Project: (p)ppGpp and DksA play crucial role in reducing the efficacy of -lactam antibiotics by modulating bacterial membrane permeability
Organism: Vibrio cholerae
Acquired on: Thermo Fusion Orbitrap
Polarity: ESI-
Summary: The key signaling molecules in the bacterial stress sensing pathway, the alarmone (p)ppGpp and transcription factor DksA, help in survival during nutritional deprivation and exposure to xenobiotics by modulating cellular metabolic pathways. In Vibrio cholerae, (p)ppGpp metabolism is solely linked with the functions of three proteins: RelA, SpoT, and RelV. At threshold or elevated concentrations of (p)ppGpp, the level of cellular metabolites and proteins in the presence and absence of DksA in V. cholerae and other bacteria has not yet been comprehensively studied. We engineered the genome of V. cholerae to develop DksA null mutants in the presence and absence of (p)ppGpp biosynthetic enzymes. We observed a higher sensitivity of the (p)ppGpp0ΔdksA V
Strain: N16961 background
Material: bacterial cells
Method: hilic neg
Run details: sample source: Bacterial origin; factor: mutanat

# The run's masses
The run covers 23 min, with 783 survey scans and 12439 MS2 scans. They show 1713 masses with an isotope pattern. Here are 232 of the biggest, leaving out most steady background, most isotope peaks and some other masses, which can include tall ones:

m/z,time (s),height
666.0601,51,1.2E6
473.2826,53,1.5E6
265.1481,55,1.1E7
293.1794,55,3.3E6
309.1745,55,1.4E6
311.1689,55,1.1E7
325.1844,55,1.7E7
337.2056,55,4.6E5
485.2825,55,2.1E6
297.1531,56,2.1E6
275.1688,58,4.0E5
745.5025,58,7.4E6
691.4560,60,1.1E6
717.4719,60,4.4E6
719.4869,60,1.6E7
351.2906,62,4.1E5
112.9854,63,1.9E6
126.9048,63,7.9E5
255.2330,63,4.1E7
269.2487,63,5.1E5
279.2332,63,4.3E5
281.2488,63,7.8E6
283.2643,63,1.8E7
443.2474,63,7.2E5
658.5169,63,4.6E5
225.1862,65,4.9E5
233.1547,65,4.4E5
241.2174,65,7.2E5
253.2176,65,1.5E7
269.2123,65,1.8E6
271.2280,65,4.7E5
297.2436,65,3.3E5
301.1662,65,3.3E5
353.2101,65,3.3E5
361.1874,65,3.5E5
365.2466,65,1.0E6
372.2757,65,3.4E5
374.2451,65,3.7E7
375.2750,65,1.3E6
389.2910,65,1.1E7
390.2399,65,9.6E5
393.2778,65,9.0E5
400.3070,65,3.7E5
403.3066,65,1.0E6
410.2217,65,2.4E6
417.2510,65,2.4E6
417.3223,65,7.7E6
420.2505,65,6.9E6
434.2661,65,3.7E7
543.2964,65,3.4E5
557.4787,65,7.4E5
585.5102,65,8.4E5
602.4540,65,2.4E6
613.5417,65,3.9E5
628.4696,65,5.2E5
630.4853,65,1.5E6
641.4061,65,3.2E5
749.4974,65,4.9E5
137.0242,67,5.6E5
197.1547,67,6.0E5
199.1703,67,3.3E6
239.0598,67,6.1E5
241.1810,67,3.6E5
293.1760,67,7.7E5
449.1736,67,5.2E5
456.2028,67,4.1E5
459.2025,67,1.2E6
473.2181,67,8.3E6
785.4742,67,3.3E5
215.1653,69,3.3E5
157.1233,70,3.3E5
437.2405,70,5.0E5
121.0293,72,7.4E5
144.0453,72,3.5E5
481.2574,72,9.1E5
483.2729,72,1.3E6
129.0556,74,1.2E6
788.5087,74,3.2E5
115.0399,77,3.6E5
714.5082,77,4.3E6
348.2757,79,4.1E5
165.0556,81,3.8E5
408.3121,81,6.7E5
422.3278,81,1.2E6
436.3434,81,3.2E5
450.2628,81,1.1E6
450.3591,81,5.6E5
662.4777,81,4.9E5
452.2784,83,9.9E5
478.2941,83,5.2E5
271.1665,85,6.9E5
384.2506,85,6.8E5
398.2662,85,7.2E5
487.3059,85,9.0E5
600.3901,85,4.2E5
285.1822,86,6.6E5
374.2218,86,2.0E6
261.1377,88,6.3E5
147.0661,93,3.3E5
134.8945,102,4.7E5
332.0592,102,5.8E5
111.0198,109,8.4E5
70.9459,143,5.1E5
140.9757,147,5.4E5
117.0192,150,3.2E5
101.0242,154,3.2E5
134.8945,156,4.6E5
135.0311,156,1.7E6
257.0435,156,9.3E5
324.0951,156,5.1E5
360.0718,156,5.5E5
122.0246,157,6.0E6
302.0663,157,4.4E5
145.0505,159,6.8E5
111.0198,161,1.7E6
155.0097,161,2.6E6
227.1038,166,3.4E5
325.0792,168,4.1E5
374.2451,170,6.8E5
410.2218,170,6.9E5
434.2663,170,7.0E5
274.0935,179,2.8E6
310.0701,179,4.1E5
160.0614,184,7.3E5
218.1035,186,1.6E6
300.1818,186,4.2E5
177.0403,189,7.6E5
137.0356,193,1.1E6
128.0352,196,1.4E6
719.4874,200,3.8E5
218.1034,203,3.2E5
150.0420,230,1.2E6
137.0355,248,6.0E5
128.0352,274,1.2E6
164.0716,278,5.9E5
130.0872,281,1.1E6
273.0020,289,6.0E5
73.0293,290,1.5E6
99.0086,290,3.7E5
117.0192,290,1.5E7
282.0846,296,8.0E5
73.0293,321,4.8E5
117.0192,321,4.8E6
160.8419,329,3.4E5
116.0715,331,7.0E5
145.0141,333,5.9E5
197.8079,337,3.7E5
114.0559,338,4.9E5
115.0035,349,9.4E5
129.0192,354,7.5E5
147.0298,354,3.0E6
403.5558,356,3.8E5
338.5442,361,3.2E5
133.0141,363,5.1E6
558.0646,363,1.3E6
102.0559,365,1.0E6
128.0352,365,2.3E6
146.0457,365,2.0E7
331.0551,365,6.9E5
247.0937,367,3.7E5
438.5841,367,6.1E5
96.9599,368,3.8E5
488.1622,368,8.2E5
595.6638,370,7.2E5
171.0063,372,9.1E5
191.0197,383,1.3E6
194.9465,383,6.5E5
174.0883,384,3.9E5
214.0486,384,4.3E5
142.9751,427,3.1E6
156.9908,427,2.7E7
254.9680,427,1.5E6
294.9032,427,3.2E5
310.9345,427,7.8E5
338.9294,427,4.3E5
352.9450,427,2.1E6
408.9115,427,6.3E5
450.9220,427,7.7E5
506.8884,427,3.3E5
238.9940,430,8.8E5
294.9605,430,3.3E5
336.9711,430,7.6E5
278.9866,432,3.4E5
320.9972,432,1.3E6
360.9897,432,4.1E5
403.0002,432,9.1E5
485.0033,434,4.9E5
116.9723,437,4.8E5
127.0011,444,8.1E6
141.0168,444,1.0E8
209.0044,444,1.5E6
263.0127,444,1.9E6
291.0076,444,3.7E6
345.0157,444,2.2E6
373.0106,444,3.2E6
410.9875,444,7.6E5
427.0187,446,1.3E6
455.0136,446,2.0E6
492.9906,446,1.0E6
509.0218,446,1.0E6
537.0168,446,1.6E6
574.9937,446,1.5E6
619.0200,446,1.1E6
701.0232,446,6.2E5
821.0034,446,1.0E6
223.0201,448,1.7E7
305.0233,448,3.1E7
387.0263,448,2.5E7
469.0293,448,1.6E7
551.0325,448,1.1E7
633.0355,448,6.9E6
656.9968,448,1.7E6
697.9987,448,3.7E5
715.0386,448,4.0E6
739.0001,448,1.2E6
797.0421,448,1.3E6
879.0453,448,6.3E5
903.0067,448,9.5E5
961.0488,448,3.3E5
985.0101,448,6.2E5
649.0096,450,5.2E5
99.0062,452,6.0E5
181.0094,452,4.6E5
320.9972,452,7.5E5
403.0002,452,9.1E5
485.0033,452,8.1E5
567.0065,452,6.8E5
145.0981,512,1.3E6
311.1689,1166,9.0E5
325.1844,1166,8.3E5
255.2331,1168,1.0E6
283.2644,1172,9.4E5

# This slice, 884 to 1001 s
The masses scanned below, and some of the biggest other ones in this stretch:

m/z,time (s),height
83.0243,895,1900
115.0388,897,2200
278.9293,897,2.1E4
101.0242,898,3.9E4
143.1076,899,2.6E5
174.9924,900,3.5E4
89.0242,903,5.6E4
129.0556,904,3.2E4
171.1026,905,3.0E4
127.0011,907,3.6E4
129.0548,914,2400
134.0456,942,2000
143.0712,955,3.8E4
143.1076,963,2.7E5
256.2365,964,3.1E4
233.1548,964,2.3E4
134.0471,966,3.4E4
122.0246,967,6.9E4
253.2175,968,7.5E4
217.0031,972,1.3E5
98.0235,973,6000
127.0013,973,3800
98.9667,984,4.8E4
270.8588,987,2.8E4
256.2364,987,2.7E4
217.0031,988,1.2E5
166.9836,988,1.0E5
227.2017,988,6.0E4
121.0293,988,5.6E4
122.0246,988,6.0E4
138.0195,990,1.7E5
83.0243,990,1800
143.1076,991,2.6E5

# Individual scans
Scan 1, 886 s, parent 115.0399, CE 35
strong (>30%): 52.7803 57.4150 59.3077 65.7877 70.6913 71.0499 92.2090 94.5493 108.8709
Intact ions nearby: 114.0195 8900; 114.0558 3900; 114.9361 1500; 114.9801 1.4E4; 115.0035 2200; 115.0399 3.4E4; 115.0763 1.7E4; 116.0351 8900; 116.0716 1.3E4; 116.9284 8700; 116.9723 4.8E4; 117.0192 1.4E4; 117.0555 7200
Composition C5H7O3-; not identified further. A better scan would help confirm this. Much of the strong signal is not assigned to this ion. The spectrum may be mixed.

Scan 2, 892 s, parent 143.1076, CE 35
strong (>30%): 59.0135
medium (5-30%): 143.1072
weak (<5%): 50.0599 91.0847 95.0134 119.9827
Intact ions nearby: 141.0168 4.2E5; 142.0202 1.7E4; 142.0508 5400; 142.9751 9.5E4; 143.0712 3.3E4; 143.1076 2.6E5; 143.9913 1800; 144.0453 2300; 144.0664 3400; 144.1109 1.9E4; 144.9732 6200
Likely formula C8H16O2 ([M-H]-, ion C8H15O2-).
Fragment ions: 59.0135: C2H3O2- (loss of C6H12); 143.1072: C8H15O2- (precursor)
Candidates for C8H16O2 [M-H]-, with the chance of each: Hexyl acetate, CCCCCCOC(C)=O: 0.25; other: 0.75

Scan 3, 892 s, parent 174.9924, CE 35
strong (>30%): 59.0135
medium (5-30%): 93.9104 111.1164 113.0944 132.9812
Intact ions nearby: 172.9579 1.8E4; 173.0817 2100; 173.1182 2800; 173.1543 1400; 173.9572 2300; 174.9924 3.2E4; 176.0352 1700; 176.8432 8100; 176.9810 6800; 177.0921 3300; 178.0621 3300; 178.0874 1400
Precursor loses C2H2O to 132.9812.

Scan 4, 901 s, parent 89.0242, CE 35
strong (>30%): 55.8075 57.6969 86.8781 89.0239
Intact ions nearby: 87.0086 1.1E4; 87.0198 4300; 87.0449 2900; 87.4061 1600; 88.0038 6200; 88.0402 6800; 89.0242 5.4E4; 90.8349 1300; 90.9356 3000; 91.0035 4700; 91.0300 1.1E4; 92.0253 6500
Composition C3H5O3-; not identified further. May be an in-source fragment. Much of the strong signal is not assigned to this ion.

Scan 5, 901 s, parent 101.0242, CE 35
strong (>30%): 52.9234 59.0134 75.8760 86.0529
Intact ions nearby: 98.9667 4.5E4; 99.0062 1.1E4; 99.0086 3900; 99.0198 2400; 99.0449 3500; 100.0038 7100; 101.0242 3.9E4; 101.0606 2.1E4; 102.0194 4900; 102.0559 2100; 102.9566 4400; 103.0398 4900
Composition C4H5O3-; not identified further. A better scan would help confirm this. Much of the strong signal is not assigned to this ion.

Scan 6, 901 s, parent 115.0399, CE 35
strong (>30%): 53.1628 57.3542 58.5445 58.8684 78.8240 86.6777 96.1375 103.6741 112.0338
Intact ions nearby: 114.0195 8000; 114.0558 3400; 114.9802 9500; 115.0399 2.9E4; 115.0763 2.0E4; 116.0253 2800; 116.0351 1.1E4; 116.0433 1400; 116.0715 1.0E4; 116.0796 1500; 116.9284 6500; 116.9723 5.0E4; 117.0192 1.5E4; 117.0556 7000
Composition C5H7O3-; not identified further. A better scan would help confirm this. Much of the strong signal is not assigned to this ion. The spectrum may be mixed.

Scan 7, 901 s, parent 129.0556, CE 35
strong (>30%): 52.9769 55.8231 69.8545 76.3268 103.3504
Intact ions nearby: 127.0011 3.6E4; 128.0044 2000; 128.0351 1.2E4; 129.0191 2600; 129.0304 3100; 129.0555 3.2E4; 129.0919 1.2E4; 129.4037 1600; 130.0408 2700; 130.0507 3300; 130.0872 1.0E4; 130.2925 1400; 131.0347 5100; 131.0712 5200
Composition C6H9O3-; not identified further. A better scan would help confirm this. Much of the strong signal is not assigned to this ion.

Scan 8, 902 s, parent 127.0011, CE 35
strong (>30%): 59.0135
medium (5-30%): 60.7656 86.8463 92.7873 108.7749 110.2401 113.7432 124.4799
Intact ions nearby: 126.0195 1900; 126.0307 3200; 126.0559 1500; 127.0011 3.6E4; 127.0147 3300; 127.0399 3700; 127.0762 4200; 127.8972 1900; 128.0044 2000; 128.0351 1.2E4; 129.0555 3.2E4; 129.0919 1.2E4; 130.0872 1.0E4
Composition C3H4NaO4-; not identified further. Another ion of the same compound would help confirm this. Much of the strong signal is not assigned to this ion.

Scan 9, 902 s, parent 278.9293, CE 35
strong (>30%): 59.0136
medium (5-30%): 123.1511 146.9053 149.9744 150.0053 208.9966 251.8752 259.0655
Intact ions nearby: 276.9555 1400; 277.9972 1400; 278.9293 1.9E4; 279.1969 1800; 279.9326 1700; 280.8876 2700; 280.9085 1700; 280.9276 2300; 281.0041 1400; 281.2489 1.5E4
Reads as salt cluster ion (C4H6O8ClNaK-). A better scan would help confirm this.

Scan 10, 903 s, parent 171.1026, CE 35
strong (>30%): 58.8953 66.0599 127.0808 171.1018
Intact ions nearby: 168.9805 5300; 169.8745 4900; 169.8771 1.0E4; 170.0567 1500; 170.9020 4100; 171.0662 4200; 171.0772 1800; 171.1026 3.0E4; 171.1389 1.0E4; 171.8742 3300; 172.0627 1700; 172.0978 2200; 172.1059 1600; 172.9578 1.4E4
Composition C9H15O3-; not identified further. A better scan would help confirm this. Much of the strong signal is not assigned to this ion.

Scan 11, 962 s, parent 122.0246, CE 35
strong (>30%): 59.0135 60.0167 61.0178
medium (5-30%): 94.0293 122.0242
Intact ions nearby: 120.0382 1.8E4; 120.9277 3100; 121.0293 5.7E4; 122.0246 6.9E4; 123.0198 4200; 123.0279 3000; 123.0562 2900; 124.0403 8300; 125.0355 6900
Likely formula C6H5NO2 ([M-H]-, ion C6H4NO2-).

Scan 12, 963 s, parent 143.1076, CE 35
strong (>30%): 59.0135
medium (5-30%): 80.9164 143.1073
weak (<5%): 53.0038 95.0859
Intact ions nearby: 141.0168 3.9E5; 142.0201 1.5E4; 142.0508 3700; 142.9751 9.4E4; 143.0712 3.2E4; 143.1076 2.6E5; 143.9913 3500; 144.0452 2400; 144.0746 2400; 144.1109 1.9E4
Best ion formula, uncertain: C8H15O2-.
Fragment ions: 59.0135: C2H3O2- (loss of C6H12); 143.1073: C8H15O2- (precursor)

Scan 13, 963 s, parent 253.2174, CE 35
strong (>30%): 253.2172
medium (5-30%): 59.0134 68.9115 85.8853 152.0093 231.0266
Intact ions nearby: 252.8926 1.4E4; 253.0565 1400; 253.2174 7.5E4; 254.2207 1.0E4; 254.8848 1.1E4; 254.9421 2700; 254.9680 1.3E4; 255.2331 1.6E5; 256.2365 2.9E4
Best ion formula, uncertain: C16H29O2-.

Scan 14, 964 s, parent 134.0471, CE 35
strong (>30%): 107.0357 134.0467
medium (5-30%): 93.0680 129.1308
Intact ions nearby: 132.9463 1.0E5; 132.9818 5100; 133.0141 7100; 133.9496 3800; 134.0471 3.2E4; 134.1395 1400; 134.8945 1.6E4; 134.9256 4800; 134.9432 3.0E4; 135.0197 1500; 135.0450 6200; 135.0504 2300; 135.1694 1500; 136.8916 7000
Best ion formula, uncertain: C5H4N5-.

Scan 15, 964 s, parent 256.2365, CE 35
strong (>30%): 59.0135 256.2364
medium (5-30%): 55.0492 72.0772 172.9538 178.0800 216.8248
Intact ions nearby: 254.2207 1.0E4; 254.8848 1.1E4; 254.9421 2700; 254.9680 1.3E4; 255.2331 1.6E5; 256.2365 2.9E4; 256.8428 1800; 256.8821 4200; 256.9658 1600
Likely formula C16H32O2 ([M-H]-, ion C16H31O2-). What was isolated is the M+1 isotope of that ion.

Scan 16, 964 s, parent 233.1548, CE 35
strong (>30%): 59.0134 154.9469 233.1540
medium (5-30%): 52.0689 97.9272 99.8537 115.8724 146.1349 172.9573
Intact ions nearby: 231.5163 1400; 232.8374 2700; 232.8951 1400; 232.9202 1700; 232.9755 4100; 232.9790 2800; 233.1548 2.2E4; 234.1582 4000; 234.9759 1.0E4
Best ion formula, uncertain: C15H21O2-. A better scan would help confirm this. Much of the strong signal is not assigned to this ion.

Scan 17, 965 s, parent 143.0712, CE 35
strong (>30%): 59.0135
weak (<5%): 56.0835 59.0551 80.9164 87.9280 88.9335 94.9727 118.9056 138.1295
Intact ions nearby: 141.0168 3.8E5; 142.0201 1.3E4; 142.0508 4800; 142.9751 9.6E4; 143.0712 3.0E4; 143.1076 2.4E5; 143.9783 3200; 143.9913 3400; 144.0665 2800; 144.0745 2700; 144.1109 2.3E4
Likely formula C7H12O3 ([M-H]-, ion C7H11O3-). A better scan would help confirm this. The spectrum may be mixed.
Fragment ions: 59.0135: C2H3O2- (loss of C5H8O)

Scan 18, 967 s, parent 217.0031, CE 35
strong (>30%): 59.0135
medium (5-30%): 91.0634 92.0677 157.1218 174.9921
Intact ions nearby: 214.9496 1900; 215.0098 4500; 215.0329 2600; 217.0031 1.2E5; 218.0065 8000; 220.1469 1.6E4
Precursor loses C2H2O to 174.9921. Candidate ion formulas, none certain: C4H11O6P2- 0.14.

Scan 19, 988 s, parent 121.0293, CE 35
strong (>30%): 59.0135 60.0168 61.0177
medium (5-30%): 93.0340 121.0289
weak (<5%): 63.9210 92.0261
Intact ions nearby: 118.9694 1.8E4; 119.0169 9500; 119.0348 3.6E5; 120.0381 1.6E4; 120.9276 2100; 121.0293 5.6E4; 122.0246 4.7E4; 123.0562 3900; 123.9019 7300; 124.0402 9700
Likely formula C7H6O2 ([M-H]-, ion C7H5O2-).

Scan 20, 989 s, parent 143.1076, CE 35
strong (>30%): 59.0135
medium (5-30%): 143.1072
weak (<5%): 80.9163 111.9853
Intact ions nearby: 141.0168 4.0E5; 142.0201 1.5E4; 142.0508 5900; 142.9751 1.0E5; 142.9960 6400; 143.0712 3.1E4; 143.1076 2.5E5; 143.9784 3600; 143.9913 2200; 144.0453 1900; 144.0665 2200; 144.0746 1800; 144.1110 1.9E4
Likely formula C8H16O2 ([M-H]-, ion C8H15O2-).
Fragment ions: 59.0135: C2H3O2- (loss of C6H12); 143.1072: C8H15O2- (precursor)
Candidates for C8H16O2 [M-H]-, with the chance of each: Hexyl acetate, CCCCCCOC(C)=O: 0.25; other: 0.75

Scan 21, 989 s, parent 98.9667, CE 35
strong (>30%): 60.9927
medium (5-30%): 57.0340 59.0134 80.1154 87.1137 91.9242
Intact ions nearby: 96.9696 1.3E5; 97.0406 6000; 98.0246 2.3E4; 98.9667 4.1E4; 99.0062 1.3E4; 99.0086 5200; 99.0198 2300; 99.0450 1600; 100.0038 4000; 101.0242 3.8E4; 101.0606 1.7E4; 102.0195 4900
Unassigned.

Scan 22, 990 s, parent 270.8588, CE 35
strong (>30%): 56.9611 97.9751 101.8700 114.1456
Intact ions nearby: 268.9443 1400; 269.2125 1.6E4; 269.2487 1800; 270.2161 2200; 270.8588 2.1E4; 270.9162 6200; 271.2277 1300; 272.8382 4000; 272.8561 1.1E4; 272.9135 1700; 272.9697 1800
Likely inorganic or metal-containing ion.

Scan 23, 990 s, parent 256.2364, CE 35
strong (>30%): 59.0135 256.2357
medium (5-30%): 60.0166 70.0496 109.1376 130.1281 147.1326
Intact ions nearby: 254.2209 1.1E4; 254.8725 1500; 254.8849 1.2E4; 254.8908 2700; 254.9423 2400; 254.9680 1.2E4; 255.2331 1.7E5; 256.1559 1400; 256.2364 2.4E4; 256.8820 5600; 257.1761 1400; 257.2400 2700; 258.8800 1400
Likely formula C16H32O2 ([M-H]-, ion C16H31O2-). Likely class: Fatty Acyls. What was isolated is the M+1 isotope of that ion.

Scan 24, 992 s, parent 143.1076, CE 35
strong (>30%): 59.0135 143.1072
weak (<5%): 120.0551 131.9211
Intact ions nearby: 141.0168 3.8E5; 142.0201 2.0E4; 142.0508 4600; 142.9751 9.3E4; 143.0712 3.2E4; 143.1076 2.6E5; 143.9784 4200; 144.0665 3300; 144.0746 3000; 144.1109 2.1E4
Likely formula C8H16O2 ([M-H]-, ion C8H15O2-).
Fragment ions: 59.0135: C2H3O2- (loss of C6H12); 143.1072: C8H15O2- (precursor)
Candidates for C8H16O2 [M-H]-, with the chance of each: Hexyl acetate, CCCCCCOC(C)=O: 0.25; other: 0.75

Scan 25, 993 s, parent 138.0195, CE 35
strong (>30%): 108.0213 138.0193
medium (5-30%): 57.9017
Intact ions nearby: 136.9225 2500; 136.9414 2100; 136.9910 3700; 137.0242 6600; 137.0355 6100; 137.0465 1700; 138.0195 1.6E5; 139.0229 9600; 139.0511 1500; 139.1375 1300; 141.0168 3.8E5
Composition C6H4NO3-; not identified further. A better scan would help confirm this.

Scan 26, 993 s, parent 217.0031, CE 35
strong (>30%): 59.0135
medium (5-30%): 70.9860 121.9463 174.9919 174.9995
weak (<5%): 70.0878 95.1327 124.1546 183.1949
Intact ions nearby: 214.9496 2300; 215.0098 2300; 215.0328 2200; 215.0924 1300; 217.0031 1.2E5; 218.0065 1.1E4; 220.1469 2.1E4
Precursor loses C2H2O to 174.9919. Candidate ion formulas, none certain: C4H11O6P2- 0.27.

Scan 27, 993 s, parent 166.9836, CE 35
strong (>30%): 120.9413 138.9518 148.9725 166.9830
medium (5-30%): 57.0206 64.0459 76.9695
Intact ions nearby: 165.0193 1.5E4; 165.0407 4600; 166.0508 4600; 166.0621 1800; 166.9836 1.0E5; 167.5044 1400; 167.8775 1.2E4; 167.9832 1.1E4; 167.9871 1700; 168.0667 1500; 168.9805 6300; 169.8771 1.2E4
Likely inorganic or metal-containing ion.

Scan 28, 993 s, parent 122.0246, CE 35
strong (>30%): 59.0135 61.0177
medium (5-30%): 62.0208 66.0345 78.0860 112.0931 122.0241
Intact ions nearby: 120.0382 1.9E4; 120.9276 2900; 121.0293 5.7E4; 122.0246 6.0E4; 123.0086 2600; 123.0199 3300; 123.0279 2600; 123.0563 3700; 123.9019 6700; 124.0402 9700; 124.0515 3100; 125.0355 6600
Composition C6H4NO2-; not identified further. A better scan would help confirm this.

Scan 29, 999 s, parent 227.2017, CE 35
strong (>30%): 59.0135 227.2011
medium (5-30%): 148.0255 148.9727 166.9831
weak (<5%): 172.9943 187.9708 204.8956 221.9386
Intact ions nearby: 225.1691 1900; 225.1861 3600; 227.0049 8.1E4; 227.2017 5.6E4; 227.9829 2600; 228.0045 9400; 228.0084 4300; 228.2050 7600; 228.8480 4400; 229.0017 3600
Likely formula C14H28O2 ([M-H]-, ion C14H27O2-). Likely class: Fatty Acyls.
Fragment ions: 59.0135: C2H3O2-; 227.2011: C14H27O2- (precursor)
Candidates for C14H28O2 [M-H]-, with the chance of each: Dodecyl acetate, CCCCCCCCCCCCOC(C)=O: 0.11; Myristic acid, CCCCCCCCCCCCCC(=O)O: 0.10; other: 0.79

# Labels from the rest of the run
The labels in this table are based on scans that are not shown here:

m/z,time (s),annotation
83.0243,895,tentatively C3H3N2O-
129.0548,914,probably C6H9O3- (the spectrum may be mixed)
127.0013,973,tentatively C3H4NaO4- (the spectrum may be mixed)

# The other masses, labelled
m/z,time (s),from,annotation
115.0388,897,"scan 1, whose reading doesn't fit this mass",no label
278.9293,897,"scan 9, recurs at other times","probably a salt cluster ion (perhaps background, or a peak's tail)"
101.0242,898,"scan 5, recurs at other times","probably C4H5O3- (the spectrum may be mixed) (perhaps background, or a peak's tail)"
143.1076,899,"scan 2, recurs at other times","probably C8H16O2 [M-H]- (perhaps background, or a peak's tail)"
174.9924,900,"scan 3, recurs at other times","no label (perhaps background, or a peak's tail)"
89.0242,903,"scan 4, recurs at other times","probably C3H5O3- (the spectrum may be mixed) (perhaps background, or a peak's tail)"
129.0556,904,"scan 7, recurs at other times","probably C6H9O3- (the spectrum may be mixed) (perhaps background, or a peak's tail)"
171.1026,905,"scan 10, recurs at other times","probably C9H15O3- (the spectrum may be mixed) (perhaps background, or a peak's tail)"
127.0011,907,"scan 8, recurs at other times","probably C3H4NaO4- (the spectrum may be mixed) (perhaps background, or a peak's tail)"
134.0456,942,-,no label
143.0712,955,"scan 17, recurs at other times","probably C7H12O3 [M-H]- (the spectrum may be mixed) (perhaps background, or a peak's tail)"
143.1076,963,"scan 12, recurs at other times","tentatively C8H15O2- (perhaps background, or a peak's tail)"
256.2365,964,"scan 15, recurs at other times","perhaps an isotope peak of C16H31O2- (perhaps background, or a peak's tail)"
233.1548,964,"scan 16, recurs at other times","tentatively C15H21O2- (the spectrum may be mixed) (perhaps background, or a peak's tail)"
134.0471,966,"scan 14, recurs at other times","tentatively C5H4N5- (perhaps background, or a peak's tail)"
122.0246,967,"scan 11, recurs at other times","probably C6H5NO2 [M-H]- (perhaps background, or a peak's tail)"
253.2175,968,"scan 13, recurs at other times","tentatively C16H29O2- (perhaps background, or a peak's tail)"
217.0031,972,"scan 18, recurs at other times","no label (perhaps background, or a peak's tail)"
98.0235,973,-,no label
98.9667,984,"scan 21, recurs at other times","no label (perhaps background, or a peak's tail)"
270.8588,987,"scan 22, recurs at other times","probably an inorganic or metal-containing ion (perhaps background, or a peak's tail)"
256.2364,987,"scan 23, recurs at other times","perhaps an isotope peak of C16H31O2- (perhaps background, or a peak's tail)"
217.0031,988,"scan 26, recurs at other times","no label (perhaps background, or a peak's tail)"
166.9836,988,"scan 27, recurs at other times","probably an inorganic or metal-containing ion (perhaps background, or a peak's tail)"
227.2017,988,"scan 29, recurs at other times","probably C14H28O2 [M-H]- (perhaps background, or a peak's tail)"
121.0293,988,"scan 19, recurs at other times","probably C7H6O2 [M-H]- (perhaps background, or a peak's tail)"
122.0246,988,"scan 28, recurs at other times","probably C6H4NO2- (perhaps background, or a peak's tail)"
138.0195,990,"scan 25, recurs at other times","probably C6H4NO3- (perhaps background, or a peak's tail)"
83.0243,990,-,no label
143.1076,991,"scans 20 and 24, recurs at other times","probably C8H16O2 [M-H]- (perhaps background, or a peak's tail)"